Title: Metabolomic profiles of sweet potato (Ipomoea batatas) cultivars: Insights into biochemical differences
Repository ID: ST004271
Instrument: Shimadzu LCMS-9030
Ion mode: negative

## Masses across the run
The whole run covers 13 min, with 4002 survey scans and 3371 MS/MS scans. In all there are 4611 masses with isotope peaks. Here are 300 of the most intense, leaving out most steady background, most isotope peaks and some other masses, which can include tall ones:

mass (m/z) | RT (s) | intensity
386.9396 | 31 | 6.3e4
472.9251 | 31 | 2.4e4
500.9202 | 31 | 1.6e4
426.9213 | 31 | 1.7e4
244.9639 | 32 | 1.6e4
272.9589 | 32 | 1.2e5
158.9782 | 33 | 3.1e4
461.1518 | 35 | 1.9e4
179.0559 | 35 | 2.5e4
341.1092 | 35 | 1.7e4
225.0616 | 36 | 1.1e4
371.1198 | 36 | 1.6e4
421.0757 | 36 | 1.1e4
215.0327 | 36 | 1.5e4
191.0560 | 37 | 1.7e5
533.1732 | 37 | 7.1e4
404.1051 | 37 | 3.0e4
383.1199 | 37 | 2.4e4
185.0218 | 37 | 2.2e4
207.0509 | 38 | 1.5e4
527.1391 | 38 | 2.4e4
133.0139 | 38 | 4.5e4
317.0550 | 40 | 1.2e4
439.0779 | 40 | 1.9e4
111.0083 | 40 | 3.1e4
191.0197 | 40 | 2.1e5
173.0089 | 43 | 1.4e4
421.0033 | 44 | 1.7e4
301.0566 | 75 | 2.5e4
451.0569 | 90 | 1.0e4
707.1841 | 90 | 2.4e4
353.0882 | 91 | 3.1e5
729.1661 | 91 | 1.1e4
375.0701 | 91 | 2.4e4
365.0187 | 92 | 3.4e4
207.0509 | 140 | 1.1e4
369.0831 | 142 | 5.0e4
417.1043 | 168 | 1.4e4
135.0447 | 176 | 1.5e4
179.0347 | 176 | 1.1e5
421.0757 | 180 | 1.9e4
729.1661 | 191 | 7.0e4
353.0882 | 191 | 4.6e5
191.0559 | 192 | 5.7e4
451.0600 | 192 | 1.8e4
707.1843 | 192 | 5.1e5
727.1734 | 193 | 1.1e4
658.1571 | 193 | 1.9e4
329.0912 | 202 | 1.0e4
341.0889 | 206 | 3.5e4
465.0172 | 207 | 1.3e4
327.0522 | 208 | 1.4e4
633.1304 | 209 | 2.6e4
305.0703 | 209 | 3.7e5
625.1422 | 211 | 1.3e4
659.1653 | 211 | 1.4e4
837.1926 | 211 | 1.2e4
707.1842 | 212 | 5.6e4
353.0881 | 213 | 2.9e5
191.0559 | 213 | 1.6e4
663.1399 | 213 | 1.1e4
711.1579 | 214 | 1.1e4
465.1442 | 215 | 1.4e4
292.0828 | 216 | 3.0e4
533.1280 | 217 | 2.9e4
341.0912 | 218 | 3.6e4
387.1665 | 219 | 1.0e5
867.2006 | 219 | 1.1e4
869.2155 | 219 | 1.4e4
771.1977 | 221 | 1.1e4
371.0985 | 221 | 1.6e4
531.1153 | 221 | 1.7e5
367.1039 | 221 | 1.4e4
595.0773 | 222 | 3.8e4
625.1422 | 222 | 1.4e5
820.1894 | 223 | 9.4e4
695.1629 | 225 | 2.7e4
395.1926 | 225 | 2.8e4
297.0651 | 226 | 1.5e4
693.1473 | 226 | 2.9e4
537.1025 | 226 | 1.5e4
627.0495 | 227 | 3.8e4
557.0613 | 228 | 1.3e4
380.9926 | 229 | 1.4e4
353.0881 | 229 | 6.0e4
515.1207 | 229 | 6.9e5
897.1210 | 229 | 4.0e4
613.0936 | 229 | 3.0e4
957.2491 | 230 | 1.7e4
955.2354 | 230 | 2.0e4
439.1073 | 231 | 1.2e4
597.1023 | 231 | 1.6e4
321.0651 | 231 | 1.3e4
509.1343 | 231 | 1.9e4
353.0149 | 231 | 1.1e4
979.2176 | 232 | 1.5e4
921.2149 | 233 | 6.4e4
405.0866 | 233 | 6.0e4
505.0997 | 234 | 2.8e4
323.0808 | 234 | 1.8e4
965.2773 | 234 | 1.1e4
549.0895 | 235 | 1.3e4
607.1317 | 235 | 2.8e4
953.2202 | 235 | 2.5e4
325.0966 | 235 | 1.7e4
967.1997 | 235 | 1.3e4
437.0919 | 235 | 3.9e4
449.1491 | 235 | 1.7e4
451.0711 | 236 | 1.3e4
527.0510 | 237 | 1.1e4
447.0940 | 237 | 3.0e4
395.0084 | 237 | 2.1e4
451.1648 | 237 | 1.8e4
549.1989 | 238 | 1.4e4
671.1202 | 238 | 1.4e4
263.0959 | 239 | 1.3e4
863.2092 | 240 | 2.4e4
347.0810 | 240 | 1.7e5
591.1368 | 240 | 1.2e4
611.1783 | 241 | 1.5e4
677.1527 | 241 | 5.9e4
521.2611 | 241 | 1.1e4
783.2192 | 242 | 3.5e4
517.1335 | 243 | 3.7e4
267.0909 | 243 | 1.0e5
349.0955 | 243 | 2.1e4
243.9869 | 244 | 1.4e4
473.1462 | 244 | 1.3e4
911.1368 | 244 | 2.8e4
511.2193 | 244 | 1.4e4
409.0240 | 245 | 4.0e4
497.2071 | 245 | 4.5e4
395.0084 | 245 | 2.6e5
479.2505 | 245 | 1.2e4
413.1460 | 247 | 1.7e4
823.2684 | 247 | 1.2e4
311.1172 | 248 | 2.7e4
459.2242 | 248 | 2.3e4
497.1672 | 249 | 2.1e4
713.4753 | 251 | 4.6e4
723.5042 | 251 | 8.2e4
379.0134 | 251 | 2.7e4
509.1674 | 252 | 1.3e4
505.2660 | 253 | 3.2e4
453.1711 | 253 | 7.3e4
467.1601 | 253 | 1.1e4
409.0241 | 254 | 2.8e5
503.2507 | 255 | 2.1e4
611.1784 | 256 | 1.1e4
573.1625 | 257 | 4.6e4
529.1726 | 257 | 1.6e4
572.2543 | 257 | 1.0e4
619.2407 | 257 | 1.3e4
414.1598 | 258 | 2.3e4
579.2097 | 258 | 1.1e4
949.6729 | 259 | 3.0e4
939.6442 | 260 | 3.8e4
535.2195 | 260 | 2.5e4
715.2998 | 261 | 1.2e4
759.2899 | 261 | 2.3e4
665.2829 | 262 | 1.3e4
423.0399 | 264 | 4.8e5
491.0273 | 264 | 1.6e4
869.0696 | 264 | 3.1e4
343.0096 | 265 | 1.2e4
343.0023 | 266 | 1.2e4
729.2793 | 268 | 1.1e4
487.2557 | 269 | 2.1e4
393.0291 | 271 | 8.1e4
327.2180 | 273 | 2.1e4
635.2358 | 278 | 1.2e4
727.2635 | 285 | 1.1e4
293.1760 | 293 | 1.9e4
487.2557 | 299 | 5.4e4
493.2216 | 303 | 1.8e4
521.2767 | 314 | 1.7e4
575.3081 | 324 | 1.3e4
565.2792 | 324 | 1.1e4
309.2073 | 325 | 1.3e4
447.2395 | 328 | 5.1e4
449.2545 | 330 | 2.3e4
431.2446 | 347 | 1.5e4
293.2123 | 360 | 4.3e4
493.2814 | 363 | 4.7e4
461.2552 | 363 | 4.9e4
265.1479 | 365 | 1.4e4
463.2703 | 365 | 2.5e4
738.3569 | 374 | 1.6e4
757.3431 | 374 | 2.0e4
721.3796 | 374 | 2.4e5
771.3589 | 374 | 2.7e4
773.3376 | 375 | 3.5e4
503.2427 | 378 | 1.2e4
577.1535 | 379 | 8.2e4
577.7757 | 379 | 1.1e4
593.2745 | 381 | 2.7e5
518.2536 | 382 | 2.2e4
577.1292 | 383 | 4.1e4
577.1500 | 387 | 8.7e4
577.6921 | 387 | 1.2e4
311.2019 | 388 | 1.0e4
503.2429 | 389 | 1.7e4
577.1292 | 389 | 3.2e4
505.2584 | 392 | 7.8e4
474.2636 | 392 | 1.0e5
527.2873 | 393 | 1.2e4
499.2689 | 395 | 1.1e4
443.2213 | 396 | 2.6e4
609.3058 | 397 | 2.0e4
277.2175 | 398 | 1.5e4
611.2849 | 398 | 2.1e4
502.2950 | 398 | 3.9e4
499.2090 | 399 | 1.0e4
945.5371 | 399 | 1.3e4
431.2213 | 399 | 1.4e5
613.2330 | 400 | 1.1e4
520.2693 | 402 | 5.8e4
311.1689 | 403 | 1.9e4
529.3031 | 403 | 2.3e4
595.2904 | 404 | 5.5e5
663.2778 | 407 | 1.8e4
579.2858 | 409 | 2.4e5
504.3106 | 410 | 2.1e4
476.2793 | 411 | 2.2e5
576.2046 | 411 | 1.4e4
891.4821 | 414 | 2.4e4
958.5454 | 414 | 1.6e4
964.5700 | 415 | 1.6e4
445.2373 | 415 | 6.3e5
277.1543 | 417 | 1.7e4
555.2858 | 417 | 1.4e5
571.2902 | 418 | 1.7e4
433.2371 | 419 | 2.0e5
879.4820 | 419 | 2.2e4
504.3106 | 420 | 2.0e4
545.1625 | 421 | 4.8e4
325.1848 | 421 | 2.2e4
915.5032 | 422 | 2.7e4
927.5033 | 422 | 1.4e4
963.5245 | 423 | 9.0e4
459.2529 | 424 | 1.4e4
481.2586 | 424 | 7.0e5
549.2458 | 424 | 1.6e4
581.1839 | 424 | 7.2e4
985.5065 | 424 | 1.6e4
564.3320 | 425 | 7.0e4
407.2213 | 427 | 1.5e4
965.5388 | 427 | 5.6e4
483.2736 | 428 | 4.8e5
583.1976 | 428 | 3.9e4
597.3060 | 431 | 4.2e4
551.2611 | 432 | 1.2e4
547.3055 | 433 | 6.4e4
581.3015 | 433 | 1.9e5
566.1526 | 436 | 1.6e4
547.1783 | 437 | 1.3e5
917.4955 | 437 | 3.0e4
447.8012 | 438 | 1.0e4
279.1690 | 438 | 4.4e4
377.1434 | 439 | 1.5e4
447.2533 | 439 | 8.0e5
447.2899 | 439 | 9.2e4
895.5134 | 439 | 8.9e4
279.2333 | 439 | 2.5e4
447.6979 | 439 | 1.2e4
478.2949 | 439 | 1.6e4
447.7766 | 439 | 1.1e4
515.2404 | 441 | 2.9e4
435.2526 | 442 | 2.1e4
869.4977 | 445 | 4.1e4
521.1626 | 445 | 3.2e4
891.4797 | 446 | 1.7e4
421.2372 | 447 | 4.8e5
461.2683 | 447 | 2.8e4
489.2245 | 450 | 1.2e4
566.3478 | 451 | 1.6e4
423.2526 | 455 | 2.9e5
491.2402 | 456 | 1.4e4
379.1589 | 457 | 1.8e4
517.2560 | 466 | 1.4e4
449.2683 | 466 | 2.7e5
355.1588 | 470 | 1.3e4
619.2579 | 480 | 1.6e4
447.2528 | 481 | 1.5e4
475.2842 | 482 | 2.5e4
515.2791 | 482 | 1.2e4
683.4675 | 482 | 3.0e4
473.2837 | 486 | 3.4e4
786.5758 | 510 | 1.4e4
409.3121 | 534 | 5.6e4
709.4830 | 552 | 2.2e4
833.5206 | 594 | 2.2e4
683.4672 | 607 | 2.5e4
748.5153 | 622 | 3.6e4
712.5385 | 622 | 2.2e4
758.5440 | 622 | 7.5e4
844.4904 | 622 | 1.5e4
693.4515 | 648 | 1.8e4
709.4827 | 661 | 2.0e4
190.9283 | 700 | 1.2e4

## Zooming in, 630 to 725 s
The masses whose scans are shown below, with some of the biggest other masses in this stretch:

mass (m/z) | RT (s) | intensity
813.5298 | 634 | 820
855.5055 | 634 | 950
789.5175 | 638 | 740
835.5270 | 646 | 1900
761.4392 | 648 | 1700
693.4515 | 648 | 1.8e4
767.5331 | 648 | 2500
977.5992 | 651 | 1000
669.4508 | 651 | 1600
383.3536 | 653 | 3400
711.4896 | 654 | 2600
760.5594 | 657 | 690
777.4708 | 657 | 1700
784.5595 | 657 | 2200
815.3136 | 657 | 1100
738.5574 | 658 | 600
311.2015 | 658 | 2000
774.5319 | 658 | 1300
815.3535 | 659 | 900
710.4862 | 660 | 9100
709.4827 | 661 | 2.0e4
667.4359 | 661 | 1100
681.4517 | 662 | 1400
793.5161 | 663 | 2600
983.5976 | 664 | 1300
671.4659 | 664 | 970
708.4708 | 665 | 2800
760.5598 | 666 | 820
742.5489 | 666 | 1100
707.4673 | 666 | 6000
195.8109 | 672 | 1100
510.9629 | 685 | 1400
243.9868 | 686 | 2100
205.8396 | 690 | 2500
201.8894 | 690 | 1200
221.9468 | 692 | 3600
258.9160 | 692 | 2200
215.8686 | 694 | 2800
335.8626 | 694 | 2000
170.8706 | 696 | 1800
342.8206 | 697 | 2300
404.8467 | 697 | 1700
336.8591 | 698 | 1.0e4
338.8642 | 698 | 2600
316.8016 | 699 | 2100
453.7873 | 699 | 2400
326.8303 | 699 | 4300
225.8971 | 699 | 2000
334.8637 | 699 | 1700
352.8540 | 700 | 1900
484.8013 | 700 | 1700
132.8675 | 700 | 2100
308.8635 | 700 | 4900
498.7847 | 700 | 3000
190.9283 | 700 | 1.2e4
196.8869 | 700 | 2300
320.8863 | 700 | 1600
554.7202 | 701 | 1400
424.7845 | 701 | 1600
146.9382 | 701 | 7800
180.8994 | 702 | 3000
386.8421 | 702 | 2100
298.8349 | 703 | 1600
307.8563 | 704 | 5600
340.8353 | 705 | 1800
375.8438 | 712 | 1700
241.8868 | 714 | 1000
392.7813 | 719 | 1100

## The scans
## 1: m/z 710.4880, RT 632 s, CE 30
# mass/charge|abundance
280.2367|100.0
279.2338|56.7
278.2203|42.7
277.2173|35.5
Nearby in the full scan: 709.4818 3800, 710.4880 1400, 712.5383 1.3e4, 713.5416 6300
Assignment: The ion is C40H70O8P-. What was isolated is the M+1 isotope of that ion.

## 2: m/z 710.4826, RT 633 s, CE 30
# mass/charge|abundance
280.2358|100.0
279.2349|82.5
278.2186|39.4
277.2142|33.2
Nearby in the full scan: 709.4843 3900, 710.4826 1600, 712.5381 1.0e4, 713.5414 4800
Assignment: The ion is C40H70O8P-. What was isolated is the M+1 isotope of that ion.

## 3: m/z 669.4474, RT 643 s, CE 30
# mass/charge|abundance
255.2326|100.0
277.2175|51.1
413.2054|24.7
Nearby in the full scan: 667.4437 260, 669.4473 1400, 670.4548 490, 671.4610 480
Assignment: The ion is C37H66O8P-. Estimated probability 0.93. Likely class: Glycerophospholipids. This scan alone may not settle the call.

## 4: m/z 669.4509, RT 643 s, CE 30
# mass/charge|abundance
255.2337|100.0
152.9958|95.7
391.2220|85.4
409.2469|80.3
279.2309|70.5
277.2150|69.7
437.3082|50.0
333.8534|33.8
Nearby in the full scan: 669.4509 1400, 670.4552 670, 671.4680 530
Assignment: Fragment formulas: 255.2337 C16H31O2-, 152.9958 C3H6O5P-. phosphatidic acid; PA 16:0_18:3; C37H67O8P; [M-H]-.

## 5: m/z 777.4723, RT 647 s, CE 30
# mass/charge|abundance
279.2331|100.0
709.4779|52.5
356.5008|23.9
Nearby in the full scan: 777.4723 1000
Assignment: Tentative composition C41H71NaO10P-. Another ion of the same compound would help confirm this. Estimated probability 0.73.

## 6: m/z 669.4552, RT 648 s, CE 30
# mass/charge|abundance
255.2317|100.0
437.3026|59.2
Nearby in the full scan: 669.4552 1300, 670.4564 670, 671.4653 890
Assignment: Tentative composition C44H61O5-. Estimated probability 0.51.

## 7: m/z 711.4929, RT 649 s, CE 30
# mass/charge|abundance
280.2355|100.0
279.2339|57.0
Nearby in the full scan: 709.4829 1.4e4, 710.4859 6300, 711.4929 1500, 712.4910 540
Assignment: Tentative composition C40H70O8P-. What was isolated is the M+2 isotope of that ion.

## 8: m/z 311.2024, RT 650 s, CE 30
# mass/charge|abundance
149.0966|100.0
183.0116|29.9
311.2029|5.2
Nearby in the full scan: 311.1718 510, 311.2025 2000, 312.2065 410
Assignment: Likely formula C21H28O2 ([M-H]-, ion C21H27O2-). Estimated probability 0.78. Likely class: Benzene and substituted derivatives.
Structure candidates for C21H28O2 [M-H]-, most likely first: 0.10 2-[(3,5-diethyl-2-hydroxyphenyl)methyl]-4,6-diethylphenol, CCc1cc(CC)c(O)c(Cc2cc(CC)cc(CC)c2O)c1; 0.07 Cc1cc(Cc2cc(C)c(C(C)C)cc2O)c(O)cc1C(C)C; 0.06 2-tert-butyl-6-[(3-tert-butyl-2-hydroxyphenyl)methyl]phenol, CC(C)(C)c1cccc(Cc2cccc(C(C)(C)C)c2O)c1O; 0.06 4-tert-butyl-2-[(5-tert-butyl-2-hydroxyphenyl)methyl]phenol, CC(C)(C)c1ccc(O)c(Cc2cc(C(C)(C)C)ccc2O)c1; 0.71 not listed

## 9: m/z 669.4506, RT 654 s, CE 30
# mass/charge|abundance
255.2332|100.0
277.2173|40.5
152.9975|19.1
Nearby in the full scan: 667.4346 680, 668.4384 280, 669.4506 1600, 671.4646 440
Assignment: Fragment formulas: 277.2173 C18H29O2-, 255.2332 C16H31O2-. Likely formula C37H67O8P ([M-H]-, ion C37H66O8P-). Estimated probability 0.99. Likely class: Glycerophospholipids.

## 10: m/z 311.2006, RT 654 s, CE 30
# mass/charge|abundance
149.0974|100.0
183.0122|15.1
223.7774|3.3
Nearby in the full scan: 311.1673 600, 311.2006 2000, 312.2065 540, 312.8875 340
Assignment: Likely formula C21H28O2 ([M-H]-, ion C21H27O2-). Estimated probability 0.78. Likely class: Benzene and substituted derivatives.
Structure candidates for C21H28O2 [M-H]-, most likely first: 0.10 2-[(3,5-diethyl-2-hydroxyphenyl)methyl]-4,6-diethylphenol, CCc1cc(CC)c(O)c(Cc2cc(CC)cc(CC)c2O)c1; 0.07 Cc1cc(Cc2cc(C)c(C(C)C)cc2O)c(O)cc1C(C)C; 0.06 2-tert-butyl-6-[(3-tert-butyl-2-hydroxyphenyl)methyl]phenol, CC(C)(C)c1cccc(Cc2cccc(C(C)(C)C)c2O)c1O; 0.06 4-tert-butyl-2-[(5-tert-butyl-2-hydroxyphenyl)methyl]phenol, CC(C)(C)c1ccc(O)c(Cc2cc(C(C)(C)C)ccc2O)c1; 0.71 not listed

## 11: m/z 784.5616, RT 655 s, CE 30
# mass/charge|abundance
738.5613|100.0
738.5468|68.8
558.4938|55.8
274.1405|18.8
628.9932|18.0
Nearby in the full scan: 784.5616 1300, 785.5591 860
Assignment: Tentative composition C43H78NO11-. This scan alone may not settle the call.

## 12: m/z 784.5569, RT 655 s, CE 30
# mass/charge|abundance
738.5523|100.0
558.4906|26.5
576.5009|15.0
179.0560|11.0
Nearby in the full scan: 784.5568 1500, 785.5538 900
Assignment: Tentative composition C43H78NO11-. This scan alone may not settle the call. Estimated probability 0.84.

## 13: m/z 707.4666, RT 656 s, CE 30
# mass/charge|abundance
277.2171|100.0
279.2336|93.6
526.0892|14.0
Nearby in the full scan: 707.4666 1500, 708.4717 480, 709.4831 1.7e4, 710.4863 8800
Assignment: Assigned product ions: 279.2336 C18H31O2-, 277.2171 C18H29O2-. Likely CCC=CCC=CCC=CCCCCCCCC(=O)OC(COC(=O)CCCCCCCC=CCC=CCCCCC)COP(=O)(O)OC or a close isomer (C40H69O8P, [M-H]-). Estimated probability 0.81. Likely class: Glycerophospholipids.
Structure candidates for C40H69O8P [M-H]-, most likely first: 0.25 CCC=CCC=CCC=CCCCCCCCC(=O)OC(COC(=O)CCCCCCCC=CCC=CCCCCC)COP(=O)(O)OC; 0.03 CCC=CCC=CCC=CCCCCCCCC(=O)OC(COC(=O)CCCCCCCC=CCC=CCCCC)COP(=O)(O)OCC; 0.72 not listed

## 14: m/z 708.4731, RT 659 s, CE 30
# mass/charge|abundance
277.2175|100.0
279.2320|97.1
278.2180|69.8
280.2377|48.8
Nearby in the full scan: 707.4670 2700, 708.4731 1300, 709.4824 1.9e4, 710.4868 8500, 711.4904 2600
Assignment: Likely formula C40H69O8P ([M-H]-, ion C40H68O8P-). Estimated probability 0.92. Likely class: Glycerophospholipids. What was isolated is the M+1 isotope of that ion.

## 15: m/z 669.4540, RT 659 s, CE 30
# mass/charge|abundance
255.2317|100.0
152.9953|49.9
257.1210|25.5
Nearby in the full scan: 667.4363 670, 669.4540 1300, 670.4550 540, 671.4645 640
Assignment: Likely formula C37H67O8P ([M-H]-, ion C37H66O8P-). This scan alone may not settle the call. Estimated probability 0.77.

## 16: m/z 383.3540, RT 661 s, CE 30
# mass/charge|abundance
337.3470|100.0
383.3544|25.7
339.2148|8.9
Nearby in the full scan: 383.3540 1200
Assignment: Losses from the precursor: CH2O2 to 337.3470. The ion is C24H47O3-. Estimated probability 0.98. Likely class: Fatty Acyls. This scan alone may not settle the call.

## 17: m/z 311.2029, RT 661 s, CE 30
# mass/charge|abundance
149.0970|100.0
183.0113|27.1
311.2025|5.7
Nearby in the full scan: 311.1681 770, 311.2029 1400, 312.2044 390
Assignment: Likely formula C21H28O2 ([M-H]-, ion C21H27O2-). Estimated probability 0.78. Likely class: Benzene and substituted derivatives.
Structure candidates for C21H28O2 [M-H]-, most likely first: 0.10 2-[(3,5-diethyl-2-hydroxyphenyl)methyl]-4,6-diethylphenol, CCc1cc(CC)c(O)c(Cc2cc(CC)cc(CC)c2O)c1; 0.07 Cc1cc(Cc2cc(C)c(C(C)C)cc2O)c(O)cc1C(C)C; 0.06 2-tert-butyl-6-[(3-tert-butyl-2-hydroxyphenyl)methyl]phenol, CC(C)(C)c1cccc(Cc2cccc(C(C)(C)C)c2O)c1O; 0.06 4-tert-butyl-2-[(5-tert-butyl-2-hydroxyphenyl)methyl]phenol, CC(C)(C)c1ccc(O)c(Cc2cc(C(C)(C)C)ccc2O)c1; 0.71 not listed

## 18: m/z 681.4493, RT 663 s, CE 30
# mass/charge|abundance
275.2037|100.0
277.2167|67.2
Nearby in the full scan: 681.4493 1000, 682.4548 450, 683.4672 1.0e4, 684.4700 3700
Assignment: The ion is C38H66O8P-. This scan alone may not settle the call.

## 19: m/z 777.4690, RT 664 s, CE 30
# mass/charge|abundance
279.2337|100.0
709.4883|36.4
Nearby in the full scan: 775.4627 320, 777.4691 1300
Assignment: [M-H+HCOONa]- of C40H71O8P; a weak lead is CCCCCC=CCC=CCCCCCCCC(=O)OCC(COP(=O)(O)OC)OC(=O)CCCCCCCC=CCC=CCCCCC or something close to it. Another ion of the same compound would help confirm this. Estimated probability 0.67.

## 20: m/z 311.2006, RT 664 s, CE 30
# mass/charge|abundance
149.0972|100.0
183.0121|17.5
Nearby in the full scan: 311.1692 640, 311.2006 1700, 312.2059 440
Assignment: Likely formula C21H28O2 ([M-H]-, ion C21H27O2-). Estimated probability 0.78. Likely class: Benzene and substituted derivatives.
Structure candidates for C21H28O2 [M-H]-, most likely first: 0.10 2-[(3,5-diethyl-2-hydroxyphenyl)methyl]-4,6-diethylphenol, CCc1cc(CC)c(O)c(Cc2cc(CC)cc(CC)c2O)c1; 0.07 Cc1cc(Cc2cc(C)c(C(C)C)cc2O)c(O)cc1C(C)C; 0.06 2-tert-butyl-6-[(3-tert-butyl-2-hydroxyphenyl)methyl]phenol, CC(C)(C)c1cccc(Cc2cccc(C(C)(C)C)c2O)c1O; 0.06 4-tert-butyl-2-[(5-tert-butyl-2-hydroxyphenyl)methyl]phenol, CC(C)(C)c1ccc(O)c(Cc2cc(C(C)(C)C)ccc2O)c1; 0.71 not listed

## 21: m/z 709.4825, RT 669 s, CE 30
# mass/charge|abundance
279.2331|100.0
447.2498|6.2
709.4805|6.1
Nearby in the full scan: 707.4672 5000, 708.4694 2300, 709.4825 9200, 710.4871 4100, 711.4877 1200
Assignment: Elutes with scan 19, and together they fit one molecule, C40H71O8P, as [M-H+HCOONa]- there and [M-H]- here. So this ion is probably C40H70O8P-.
Structure candidates for C40H71O8P [M-H]-, most likely first: 0.25 CCC=CCC=CCC=CCCCCCCCC(=O)OC(COC(=O)CCCCCCCC=CCCCCCCCC)COP(=O)(O)OC; 0.07 CCC=CCC=CCC=CCCCCCCCCCC(=O)OC(COC(=O)CCCCCCCC=CCCCCCC)COP(=O)(O)OC; 0.06 CCCCC=CCC=CCCCCCCCC(=O)OCC(COP(=O)(O)OCC)OC(=O)CCCCCCCC=CCC=CCCCCC; 0.04 CCCC=CCC=CCCCCCCCC(=O)OCC(COP(=O)(O)OCCC)OC(=O)CCCCCCCC=CCC=CCCCCC; 0.58 not listed

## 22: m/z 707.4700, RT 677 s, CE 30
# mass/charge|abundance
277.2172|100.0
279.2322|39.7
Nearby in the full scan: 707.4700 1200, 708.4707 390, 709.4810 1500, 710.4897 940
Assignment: Peaks explained: 279.2322 C18H31O2-, 277.2172 C18H29O2-. Likely formula C40H69O8P ([M-H]-, ion C40H68O8P-). Estimated probability 0.98. Likely class: Glycerophospholipids.
Structure candidates for C40H69O8P [M-H]-, most likely first: 0.16 CCCCCC=CCC=CCC=CCCCCC(=O)OCC(COP(=O)(O)OC)OC(=O)CCCCCCCC=CCC=CCCCCC (in silico); 0.84 not listed

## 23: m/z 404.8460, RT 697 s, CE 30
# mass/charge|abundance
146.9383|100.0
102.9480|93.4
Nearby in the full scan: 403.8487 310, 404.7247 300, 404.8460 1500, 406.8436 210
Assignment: Reads as inorganic or metal-containing ion. Estimated probability 0.80.

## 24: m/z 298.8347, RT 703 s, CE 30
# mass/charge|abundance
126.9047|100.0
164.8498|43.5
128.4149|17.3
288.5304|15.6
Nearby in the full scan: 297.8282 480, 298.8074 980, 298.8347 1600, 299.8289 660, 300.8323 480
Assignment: Reads as inorganic or metal-containing ion. This scan alone may not settle the call. Estimated probability 0.78.

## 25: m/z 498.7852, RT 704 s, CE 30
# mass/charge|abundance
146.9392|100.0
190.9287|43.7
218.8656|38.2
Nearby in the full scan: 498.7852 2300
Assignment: Reads as inorganic or metal-containing ion. Estimated probability 0.80.

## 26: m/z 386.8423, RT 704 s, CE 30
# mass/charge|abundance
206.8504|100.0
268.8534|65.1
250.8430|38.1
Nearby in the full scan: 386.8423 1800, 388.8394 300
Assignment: Reads as inorganic or metal-containing ion. Estimated probability 0.80.

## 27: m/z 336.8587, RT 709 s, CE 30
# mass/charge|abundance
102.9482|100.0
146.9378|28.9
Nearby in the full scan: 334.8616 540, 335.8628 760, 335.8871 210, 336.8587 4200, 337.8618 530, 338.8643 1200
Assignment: Reads as inorganic or metal-containing ion. Estimated probability 0.80.

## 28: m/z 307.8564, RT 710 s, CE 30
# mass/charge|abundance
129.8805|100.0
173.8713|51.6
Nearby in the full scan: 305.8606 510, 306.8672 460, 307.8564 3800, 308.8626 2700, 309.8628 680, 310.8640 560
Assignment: Reads as inorganic or metal-containing ion. This scan alone may not settle the call. Estimated probability 0.78.

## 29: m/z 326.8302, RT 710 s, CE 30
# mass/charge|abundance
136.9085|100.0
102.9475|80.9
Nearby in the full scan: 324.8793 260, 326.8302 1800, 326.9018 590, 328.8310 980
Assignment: Reads as inorganic or metal-containing ion. This scan alone may not settle the call. Estimated probability 0.78.

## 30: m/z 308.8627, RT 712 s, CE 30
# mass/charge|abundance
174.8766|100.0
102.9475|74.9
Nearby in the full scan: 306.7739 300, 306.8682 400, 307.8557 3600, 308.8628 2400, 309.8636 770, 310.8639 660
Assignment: Reads as inorganic or metal-containing ion. This scan alone may not settle the call. Estimated probability 0.78.

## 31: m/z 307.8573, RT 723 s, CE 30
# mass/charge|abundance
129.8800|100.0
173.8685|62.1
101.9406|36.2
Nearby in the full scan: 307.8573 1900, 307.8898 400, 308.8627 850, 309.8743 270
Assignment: Reads as inorganic or metal-containing ion. This scan alone may not settle the call. Estimated probability 0.78.

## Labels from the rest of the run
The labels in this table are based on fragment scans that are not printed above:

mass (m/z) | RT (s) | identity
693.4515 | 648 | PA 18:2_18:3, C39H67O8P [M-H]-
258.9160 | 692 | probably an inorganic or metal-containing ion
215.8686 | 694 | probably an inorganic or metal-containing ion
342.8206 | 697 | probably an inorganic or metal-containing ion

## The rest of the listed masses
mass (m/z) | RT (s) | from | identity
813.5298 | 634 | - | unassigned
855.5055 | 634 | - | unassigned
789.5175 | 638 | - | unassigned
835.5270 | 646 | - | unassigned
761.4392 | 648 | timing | probably [M-H+HCOONa]- of the molecule that gives 693.4515 (PA 18:2_18:3)
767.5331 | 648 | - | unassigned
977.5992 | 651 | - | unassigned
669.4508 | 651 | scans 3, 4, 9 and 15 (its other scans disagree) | PA 16:0_18:3, C37H67O8P [M-H]-
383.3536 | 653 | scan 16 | probably C24H47O3-
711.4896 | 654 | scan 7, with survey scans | probably an isotope peak of 709.4827
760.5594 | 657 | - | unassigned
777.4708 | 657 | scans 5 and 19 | tentatively CCCCCC=CCC=CCCCCCCCC(=O)OCC(COP(=O)(O)OC)OC(=O)CCCCCCCC=CCC=CCCCCC or an isomer, C40H71O8P [M-H+HCOONa]-
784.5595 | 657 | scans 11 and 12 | tentatively C43H78NO11-
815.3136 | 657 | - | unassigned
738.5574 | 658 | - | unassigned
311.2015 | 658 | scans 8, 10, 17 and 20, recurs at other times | probably C21H28O2 [M-H]- (perhaps background, or a peak's tail)
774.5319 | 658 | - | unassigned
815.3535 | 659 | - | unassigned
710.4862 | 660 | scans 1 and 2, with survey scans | probably an isotope peak of 709.4827
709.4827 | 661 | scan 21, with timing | probably [M-H]- of the molecule that gives 777.4708 (C40H71O8P)
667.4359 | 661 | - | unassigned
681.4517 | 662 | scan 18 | probably C38H66O8P-
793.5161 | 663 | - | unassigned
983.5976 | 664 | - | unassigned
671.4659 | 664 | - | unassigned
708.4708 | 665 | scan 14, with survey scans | probably an isotope peak of 707.4673
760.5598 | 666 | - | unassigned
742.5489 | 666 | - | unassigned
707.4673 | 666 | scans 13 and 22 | likely CCC=CCC=CCC=CCCCCCCCC(=O)OC(COC(=O)CCCCCCCC=CCC=CCCCCC)COP(=O)(O)OC or an isomer, C40H69O8P [M-H]-
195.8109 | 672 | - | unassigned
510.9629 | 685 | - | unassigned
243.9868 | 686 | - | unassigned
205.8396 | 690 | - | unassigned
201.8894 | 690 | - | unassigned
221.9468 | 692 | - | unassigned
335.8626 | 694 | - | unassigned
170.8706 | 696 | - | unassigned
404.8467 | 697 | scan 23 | probably an inorganic or metal-containing ion
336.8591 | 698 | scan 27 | probably an inorganic or metal-containing ion
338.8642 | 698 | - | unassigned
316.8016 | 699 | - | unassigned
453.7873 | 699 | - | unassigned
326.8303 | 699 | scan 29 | probably an inorganic or metal-containing ion
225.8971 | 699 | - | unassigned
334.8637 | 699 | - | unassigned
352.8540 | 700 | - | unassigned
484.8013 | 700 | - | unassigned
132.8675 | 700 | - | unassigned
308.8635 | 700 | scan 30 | probably an inorganic or metal-containing ion
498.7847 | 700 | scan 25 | probably an inorganic or metal-containing ion
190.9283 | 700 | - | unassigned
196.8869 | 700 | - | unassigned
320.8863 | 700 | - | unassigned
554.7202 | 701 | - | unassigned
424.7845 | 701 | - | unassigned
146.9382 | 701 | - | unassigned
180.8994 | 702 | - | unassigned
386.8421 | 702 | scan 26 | probably an inorganic or metal-containing ion
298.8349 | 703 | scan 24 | probably an inorganic or metal-containing ion
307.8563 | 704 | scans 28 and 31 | probably an inorganic or metal-containing ion
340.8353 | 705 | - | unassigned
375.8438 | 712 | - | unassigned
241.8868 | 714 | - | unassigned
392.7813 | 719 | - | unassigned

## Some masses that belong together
- At 648 s, 2 masses probably come from one molecule, PA 18:2_18:3 (C39H67O8P): 693.4515 [M-H]- and 761.4392 [M-H+HCOONa]-.
- At 657 s, 2 masses probably come from one molecule, tentatively CCCCCC=CCC=CCCCCCCCC(=O)OCC(COP(=O)(O)OC)OC(=O)CCCCCCCC=CCC=CCCCCC or an isomer (C40H71O8P): 777.4708 [M-H+HCOONa]- and 709.4827 [M-H]-.